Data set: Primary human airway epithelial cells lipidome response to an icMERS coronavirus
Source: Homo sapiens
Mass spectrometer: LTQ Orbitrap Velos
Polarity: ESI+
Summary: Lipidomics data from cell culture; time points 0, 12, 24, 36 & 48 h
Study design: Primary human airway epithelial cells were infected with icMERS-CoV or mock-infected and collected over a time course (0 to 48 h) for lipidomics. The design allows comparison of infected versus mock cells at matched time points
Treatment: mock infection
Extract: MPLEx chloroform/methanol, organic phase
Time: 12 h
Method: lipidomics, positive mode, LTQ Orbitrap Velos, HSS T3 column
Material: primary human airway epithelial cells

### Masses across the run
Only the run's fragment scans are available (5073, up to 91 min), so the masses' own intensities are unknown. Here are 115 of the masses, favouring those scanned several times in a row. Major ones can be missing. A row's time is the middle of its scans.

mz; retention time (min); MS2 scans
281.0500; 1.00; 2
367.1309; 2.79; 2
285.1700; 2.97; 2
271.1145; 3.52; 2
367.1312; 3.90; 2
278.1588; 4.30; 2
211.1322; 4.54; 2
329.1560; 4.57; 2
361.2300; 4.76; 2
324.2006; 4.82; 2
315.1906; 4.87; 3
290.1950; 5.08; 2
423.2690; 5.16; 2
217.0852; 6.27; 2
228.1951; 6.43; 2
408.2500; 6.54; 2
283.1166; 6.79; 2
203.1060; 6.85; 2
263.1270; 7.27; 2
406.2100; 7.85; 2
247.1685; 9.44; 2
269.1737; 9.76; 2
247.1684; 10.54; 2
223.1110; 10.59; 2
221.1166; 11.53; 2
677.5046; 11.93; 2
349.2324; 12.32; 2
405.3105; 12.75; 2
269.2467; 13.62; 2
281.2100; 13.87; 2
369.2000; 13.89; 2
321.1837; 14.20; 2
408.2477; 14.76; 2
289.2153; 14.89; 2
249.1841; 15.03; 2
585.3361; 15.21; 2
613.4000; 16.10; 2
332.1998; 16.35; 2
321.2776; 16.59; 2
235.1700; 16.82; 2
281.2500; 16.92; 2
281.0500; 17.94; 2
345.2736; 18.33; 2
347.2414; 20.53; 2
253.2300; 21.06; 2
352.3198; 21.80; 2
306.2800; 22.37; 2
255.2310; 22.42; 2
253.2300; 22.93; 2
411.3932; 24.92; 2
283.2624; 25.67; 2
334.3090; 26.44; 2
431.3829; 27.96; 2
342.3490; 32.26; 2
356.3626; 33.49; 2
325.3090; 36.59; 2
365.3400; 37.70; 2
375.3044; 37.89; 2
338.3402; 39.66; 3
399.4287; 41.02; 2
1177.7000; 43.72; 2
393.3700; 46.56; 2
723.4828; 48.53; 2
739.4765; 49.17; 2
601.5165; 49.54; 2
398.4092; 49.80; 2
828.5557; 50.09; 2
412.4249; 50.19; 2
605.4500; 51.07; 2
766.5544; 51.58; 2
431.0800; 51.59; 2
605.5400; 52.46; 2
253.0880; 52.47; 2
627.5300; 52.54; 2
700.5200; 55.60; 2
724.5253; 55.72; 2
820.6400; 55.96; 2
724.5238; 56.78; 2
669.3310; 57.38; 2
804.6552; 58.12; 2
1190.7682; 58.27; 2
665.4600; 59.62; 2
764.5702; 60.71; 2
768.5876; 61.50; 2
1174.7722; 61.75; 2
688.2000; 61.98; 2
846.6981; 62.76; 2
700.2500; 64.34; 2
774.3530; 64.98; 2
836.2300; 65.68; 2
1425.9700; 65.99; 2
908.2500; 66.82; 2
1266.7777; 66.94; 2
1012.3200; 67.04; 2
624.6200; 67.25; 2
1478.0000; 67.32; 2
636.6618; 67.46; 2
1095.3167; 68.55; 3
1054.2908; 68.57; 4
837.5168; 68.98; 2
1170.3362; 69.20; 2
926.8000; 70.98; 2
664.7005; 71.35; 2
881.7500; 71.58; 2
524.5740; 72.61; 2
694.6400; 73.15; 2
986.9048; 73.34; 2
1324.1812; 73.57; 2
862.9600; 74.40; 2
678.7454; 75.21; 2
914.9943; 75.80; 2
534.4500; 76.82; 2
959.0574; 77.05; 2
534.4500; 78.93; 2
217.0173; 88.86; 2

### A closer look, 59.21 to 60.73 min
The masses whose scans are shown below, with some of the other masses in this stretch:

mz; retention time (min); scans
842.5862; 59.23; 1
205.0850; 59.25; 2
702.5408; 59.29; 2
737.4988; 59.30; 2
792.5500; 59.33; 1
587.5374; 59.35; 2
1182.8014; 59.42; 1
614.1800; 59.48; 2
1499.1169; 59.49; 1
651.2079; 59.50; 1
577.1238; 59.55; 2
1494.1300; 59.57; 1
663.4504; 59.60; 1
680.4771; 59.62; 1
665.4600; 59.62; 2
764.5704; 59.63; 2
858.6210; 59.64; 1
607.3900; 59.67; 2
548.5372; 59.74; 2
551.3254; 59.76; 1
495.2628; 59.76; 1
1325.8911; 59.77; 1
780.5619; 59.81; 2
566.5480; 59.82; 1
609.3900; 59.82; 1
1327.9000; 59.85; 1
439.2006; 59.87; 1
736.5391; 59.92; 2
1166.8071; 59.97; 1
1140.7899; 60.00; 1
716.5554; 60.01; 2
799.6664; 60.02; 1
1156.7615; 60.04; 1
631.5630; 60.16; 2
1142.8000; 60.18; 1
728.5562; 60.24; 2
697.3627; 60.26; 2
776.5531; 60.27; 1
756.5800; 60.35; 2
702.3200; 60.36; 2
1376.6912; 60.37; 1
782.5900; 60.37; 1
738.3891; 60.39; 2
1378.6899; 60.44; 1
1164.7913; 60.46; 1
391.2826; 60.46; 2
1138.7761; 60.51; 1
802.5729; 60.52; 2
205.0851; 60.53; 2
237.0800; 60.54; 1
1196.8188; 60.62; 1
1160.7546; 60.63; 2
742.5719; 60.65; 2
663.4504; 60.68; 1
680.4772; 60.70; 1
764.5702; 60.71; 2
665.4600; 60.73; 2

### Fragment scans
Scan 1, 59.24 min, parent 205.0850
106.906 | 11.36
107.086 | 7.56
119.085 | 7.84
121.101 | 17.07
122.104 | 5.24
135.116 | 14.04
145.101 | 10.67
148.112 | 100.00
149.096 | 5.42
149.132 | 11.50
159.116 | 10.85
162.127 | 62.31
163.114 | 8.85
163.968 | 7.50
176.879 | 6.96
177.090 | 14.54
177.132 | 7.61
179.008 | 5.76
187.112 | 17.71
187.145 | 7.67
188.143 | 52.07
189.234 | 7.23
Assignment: Ion formula probably C12H13O3+. The call may need more than this one scan.

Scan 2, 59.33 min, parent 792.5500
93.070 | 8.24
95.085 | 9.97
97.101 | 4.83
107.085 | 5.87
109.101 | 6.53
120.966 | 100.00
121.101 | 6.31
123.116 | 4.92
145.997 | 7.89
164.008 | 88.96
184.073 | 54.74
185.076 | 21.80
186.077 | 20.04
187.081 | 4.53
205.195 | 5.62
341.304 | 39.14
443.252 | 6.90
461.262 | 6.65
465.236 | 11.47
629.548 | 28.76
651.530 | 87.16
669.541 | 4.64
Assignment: Ion formula C43H80NNaO8P+; adduct and structure open. Confidence 0.91. Likely class: Glycerophospholipids.
Fragment ions:
m/z 93.070 C7H9+
m/z 95.085 C7H11+
m/z 97.101 C7H13+
m/z 107.085 C8H11+
m/z 109.101 C8H13+
m/z 121.101 C9H13+
m/z 123.116 C9H15+
m/z 145.997 C2H6NNaO3P+
m/z 164.008 C2H8NNaO4P+
m/z 205.195 C15H25+
m/z 341.304 C21H41O3+
m/z 461.262 C21H43NaO7P+
m/z 465.236 C23H39NaO6P+
m/z 651.530 C41H72NaO4+

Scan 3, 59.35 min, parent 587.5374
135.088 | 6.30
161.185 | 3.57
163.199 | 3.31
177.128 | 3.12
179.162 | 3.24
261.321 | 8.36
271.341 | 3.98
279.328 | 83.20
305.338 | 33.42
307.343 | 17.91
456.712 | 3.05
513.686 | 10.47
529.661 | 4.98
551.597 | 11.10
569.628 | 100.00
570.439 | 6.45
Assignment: Ion formula probably C39H71O3+. A better scan would help confirm this. Much of the strong signal is not assigned to this ion.

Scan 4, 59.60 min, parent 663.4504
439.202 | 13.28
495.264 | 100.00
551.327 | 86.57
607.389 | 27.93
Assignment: Likely Tris(2,4-di-tert-butylphenyl)phosphate, CC(C)(C)c1ccc(OP(=O)(Oc2ccc(C(C)(C)C)cc2C(C)(C)C)Oc2ccc(C(C)(C)C)cc2C(C)(C)C)c(C(C)(C)C)c1 (C42H63O4P, [M+H]+). Confidence 0.80. Likely class: Organic phosphoric acids and derivatives.
Fragment ions:
m/z 439.202 C26H32O4P+
m/z 495.264 C30H40O4P+
m/z 551.327 C34H48O4P+
m/z 607.389 C38H56O4P+ (C4H8 lost)
Chance of each structure for C42H63O4P [M+H]+:
0.80 Tris(2,4-di-tert-butylphenyl)phosphate, CC(C)(C)c1ccc(OP(=O)(Oc2ccc(C(C)(C)C)cc2C(C)(C)C)Oc2ccc(C(C)(C)C)cc2C(C)(C)C)c(C(C)(C)C)c1
0.04 tris(3,5-ditert-butylphenyl) phosphate, CC(C)(C)c1cc(OP(=O)(Oc2cc(C(C)(C)C)cc(C(C)(C)C)c2)Oc2cc(C(C)(C)C)cc(C(C)(C)C)c2)cc(C(C)(C)C)c1
0.16 other

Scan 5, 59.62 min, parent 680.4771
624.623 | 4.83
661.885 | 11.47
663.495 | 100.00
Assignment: Ion formula probably C42H67NO4P+. This ion alone may not settle the call. Much of the strong signal is not assigned to this ion.

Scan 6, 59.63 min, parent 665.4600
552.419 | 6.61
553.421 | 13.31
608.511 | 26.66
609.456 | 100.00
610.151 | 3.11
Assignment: Ion formula probably C42H64O4P+. The selected precursor is its M+2 isotope peak.

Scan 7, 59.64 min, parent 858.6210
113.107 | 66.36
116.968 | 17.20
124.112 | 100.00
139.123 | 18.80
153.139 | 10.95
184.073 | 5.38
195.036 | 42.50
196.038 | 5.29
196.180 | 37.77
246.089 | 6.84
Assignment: Small ions: 153.139 C9H17N2+, 139.123 C8H15N2+, 124.112 C8H14N+, 113.107 C6H13N2+. No formula scored well. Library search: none.

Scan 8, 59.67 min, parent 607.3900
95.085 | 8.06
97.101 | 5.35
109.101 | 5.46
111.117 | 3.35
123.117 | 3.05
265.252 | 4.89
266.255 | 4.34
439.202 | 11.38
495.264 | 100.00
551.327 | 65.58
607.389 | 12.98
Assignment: C38H56O4P+; most likely C38H55O4P as [M+H]+. No structure assigned. Confidence 0.81.
Fragment ions:
m/z 95.085 C7H11+
m/z 97.101 C7H13+
m/z 109.101 C8H13+
m/z 265.252 C18H33O+
m/z 439.202 C26H32O4P+
m/z 495.264 C30H40O4P+
m/z 551.327 C34H48O4P+ (C4H8 lost)
m/z 607.389 C38H56O4P+ precursor
Chance of each structure for C38H55O4P [M+H]+:
0.15 CC(C)(C)c1ccc(OP(=O)(Oc2ccc(C(C)(C)C)cc2C(C)(C)C)Oc2ccc(C(C)(C)C)cc2C(C)(C)C)cc1 (in silico)
0.06 (2-tert-butylphenyl) bis(2,4-ditert-butylphenyl) phosphate, CC(C)(C)c1ccc(OP(=O)(Oc2ccccc2C(C)(C)C)Oc2ccc(C(C)(C)C)cc2C(C)(C)C)c(C(C)(C)C)c1
0.79 other

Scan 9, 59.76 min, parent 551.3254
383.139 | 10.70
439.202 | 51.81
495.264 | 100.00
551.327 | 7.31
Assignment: C34H48O4P+; most likely C34H47O4P as [M+H]+. No structure assigned. Confidence 0.75.
Fragment ions:
m/z 383.139 C22H24O4P+
m/z 439.202 C26H32O4P+
m/z 495.264 C30H40O4P+ (C4H8 lost)
m/z 551.327 C34H48O4P+ precursor
Chance of each structure for C34H47O4P [M+H]+:
0.28 bis(2,4-ditert-butylphenyl) phenyl phosphate, CC(C)(C)c1ccc(OP(=O)(Oc2ccccc2)Oc2ccc(C(C)(C)C)cc2C(C)(C)C)c(C(C)(C)C)c1
0.03 CC(C)(C)c1ccc(OP(=O)(Oc2ccc(C(C)(C)C)cc2)Oc2ccc(C(C)(C)C)cc2C(C)(C)C)cc1 (in silico)
0.69 other

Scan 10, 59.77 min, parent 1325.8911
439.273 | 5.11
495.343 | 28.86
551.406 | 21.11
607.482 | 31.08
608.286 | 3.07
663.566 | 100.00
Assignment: Ion formula probably C84H127O8P2+. This ion alone may not settle the call. Much of the strong signal is not assigned to this ion.

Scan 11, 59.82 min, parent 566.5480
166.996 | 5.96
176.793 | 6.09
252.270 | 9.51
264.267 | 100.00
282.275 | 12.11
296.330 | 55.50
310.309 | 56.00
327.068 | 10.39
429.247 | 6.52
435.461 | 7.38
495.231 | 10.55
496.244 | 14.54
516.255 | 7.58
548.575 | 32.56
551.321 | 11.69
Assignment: Probably Cer 36:1;O2, C36H71NO3, as [M+H]+. Confidence 0.77.
Fragment ions:
m/z 264.267 C18H34N+
m/z 296.330 C20H42N+
m/z 310.309 C20H40NO+

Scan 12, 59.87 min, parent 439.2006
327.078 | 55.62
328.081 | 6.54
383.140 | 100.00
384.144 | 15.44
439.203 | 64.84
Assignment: C26H32O4P+; most likely C26H31O4P as [M+H]+. No structure assigned. Confidence 0.78.
Fragment ions:
m/z 327.078 C18H16O4P+
m/z 383.140 C22H24O4P+ (C4H8 lost)
m/z 439.203 C26H32O4P+ precursor

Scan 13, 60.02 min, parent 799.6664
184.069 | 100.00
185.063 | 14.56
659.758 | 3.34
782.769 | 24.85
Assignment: Ion formula probably C46H92N2O6P+.

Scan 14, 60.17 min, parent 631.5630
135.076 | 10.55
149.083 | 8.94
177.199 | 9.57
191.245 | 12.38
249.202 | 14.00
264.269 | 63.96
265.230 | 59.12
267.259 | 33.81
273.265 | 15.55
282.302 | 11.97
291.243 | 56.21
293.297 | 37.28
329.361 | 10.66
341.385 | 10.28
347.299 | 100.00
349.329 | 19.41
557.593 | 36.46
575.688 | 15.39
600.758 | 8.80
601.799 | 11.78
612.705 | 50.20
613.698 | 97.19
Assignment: Ion formula C41H75O4+; adduct and structure open. A better scan would help confirm this. Much of the strong signal is not assigned to this ion.

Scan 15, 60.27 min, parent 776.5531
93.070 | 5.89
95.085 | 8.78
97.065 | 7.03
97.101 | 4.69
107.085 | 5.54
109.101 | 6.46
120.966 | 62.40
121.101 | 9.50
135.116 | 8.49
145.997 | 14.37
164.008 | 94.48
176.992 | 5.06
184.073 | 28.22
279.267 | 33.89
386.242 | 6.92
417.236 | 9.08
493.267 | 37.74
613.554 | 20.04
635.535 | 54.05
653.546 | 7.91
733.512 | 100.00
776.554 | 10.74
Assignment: Ion formula probably C43H80NNaO7P+. Confidence 0.54.
Fragment ions:
m/z 93.070 C7H9+
m/z 95.085 C7H11+
m/z 97.065 C6H9O+
m/z 97.101 C7H13+
m/z 107.085 C8H11+
m/z 109.101 C8H13+
m/z 121.101 C9H13+
m/z 135.116 C10H15+
m/z 145.997 C2H6NNaO3P+
m/z 164.008 C2H8NNaO4P+
m/z 176.992 C3H7NaO5P+
m/z 279.267 C19H35O+
m/z 386.242 C18H38NNaO4P+
m/z 417.236 C19H39NaO6P+
m/z 493.267 C25H43NaO6P+
m/z 635.535 C41H72NaO3+
m/z 733.512 C41H75NaO7P+ (C2H5N lost)
m/z 776.554 C43H80NNaO7P+ precursor

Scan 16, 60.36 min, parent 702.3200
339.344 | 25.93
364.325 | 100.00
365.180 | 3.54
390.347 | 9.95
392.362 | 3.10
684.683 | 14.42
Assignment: Candidate ion formulas, none certain: C31H54NNaO13P+, score 0.48. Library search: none.

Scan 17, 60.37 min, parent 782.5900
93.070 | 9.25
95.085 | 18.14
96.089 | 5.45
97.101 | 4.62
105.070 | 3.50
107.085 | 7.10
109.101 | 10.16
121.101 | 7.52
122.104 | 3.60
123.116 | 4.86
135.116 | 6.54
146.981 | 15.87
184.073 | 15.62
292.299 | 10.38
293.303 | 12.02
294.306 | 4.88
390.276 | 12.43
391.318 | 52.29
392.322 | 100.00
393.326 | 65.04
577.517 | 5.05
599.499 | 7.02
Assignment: Small ions: 135.116 C10H15+, 121.101 C9H13+, 109.101 C8H13+, 107.085 C8H11+, 95.085 C7H11+, 93.070 C7H9+. No formula scored well. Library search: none.

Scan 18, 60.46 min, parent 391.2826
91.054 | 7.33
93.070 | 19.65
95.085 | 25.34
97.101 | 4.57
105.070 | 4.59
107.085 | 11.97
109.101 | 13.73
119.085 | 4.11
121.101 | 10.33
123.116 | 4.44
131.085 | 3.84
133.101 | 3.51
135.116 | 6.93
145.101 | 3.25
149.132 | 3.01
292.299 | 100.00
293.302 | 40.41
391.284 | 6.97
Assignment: Ion formula probably C24H39O4+. Much of the strong signal is not assigned to this ion.

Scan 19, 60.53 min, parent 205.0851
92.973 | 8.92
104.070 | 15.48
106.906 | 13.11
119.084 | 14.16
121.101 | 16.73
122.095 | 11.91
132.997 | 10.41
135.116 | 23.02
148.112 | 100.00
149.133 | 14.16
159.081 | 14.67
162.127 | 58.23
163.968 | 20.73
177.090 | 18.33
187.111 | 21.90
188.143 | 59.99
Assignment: Ion formula probably C12H13O3+. The call may need more than this one scan.

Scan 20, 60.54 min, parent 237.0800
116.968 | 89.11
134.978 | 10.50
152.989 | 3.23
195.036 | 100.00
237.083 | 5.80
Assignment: Likely inorganic or metal-containing ion. Confidence 0.93.

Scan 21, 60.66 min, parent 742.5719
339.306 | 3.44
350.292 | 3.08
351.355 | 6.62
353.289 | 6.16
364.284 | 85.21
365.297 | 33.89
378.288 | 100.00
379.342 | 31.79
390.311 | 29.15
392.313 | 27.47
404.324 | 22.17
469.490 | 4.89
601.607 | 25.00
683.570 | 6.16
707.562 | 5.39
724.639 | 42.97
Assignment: Ion formula probably C42H81NO7P+. Confidence 0.60. Likely class: Glycerophospholipids.
Fragment ions:
m/z 364.284 C22H38NO3+
m/z 390.311 C21H45NO3P+
m/z 392.313 C24H42NO3+
m/z 683.570 C41H80O5P+ (CHNO2 lost)

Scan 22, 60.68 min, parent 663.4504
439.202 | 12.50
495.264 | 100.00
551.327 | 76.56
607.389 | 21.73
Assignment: Likely Tris(2,4-di-tert-butylphenyl)phosphate, CC(C)(C)c1ccc(OP(=O)(Oc2ccc(C(C)(C)C)cc2C(C)(C)C)Oc2ccc(C(C)(C)C)cc2C(C)(C)C)c(C(C)(C)C)c1 (C42H63O4P, [M+H]+). Confidence 0.80. Likely class: Organic phosphoric acids and derivatives.
Fragment ions:
m/z 439.202 C26H32O4P+
m/z 495.264 C30H40O4P+
m/z 551.327 C34H48O4P+
m/z 607.389 C38H56O4P+ (C4H8 lost)
Chance of each structure for C42H63O4P [M+H]+:
0.80 Tris(2,4-di-tert-butylphenyl)phosphate, CC(C)(C)c1ccc(OP(=O)(Oc2ccc(C(C)(C)C)cc2C(C)(C)C)Oc2ccc(C(C)(C)C)cc2C(C)(C)C)c(C(C)(C)C)c1
0.04 tris(3,5-ditert-butylphenyl) phosphate, CC(C)(C)c1cc(OP(=O)(Oc2cc(C(C)(C)C)cc(C(C)(C)C)c2)Oc2cc(C(C)(C)C)cc(C(C)(C)C)c2)cc(C(C)(C)C)c1
0.16 other

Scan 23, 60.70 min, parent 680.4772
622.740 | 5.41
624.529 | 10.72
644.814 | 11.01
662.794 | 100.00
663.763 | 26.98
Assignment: Ion formula C42H67NO4P+; adduct and structure open. This ion alone may not settle the call. Much of the strong signal is not assigned to this ion.

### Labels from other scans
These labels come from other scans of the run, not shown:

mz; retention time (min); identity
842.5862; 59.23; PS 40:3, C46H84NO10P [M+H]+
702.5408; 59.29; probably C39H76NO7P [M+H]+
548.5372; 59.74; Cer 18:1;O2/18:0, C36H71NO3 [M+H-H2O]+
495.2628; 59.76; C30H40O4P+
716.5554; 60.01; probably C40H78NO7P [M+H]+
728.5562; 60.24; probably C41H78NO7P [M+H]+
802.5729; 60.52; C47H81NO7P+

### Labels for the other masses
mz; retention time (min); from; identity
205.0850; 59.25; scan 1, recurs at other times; tentatively C12H13O3+ (perhaps background, or a peak's tail)
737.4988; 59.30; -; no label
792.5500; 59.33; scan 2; C43H80NNaO8P+
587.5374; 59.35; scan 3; tentatively C39H71O3+ (the spectrum may be mixed)
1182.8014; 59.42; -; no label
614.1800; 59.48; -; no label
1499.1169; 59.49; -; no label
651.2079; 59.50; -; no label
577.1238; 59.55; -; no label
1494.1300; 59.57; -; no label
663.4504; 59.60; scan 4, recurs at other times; likely Tris(2,4-di-tert-butylphenyl)phosphate, C42H63O4P [M+H]+, usually a lab contaminant (perhaps background, or a peak's tail)
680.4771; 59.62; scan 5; tentatively C42H67NO4P+ (the spectrum may be mixed)
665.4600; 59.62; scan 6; perhaps an isotope peak of C42H64O4P+
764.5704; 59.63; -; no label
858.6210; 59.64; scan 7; no label
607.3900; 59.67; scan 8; probably C38H55O4P [M+H]+
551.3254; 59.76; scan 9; probably C34H47O4P [M+H]+
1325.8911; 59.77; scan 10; tentatively C84H127O8P2+ (the spectrum may be mixed)
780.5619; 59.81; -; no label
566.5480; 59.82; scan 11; likely Cer 36:1;O2, C36H71NO3 [M+H]+
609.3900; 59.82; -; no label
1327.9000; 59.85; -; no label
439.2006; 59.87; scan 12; probably C26H31O4P [M+H]+
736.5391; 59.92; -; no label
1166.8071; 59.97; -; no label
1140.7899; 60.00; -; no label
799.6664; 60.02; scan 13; tentatively C46H92N2O6P+
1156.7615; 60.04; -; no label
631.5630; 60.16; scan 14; probably C41H75O4+ (the spectrum may be mixed)
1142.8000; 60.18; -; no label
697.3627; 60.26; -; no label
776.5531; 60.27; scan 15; tentatively C43H80NNaO7P+
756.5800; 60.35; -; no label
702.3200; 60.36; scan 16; no label
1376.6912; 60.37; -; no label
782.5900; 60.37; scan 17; no label
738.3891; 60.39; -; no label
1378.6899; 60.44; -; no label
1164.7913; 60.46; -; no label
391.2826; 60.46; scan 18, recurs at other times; tentatively C24H39O4+ (the spectrum may be mixed) (perhaps background, or a peak's tail)
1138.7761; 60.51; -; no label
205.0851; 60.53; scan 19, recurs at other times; tentatively C12H13O3+ (perhaps background, or a peak's tail)
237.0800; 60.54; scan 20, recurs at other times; probably an inorganic or metal-containing ion (perhaps background, or a peak's tail)
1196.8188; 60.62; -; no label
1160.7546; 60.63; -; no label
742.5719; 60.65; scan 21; tentatively C42H81NO7P+
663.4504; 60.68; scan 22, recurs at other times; likely Tris(2,4-di-tert-butylphenyl)phosphate, C42H63O4P [M+H]+, usually a lab contaminant (perhaps background, or a peak's tail)
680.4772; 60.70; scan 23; probably C42H67NO4P+ (the spectrum may be mixed)
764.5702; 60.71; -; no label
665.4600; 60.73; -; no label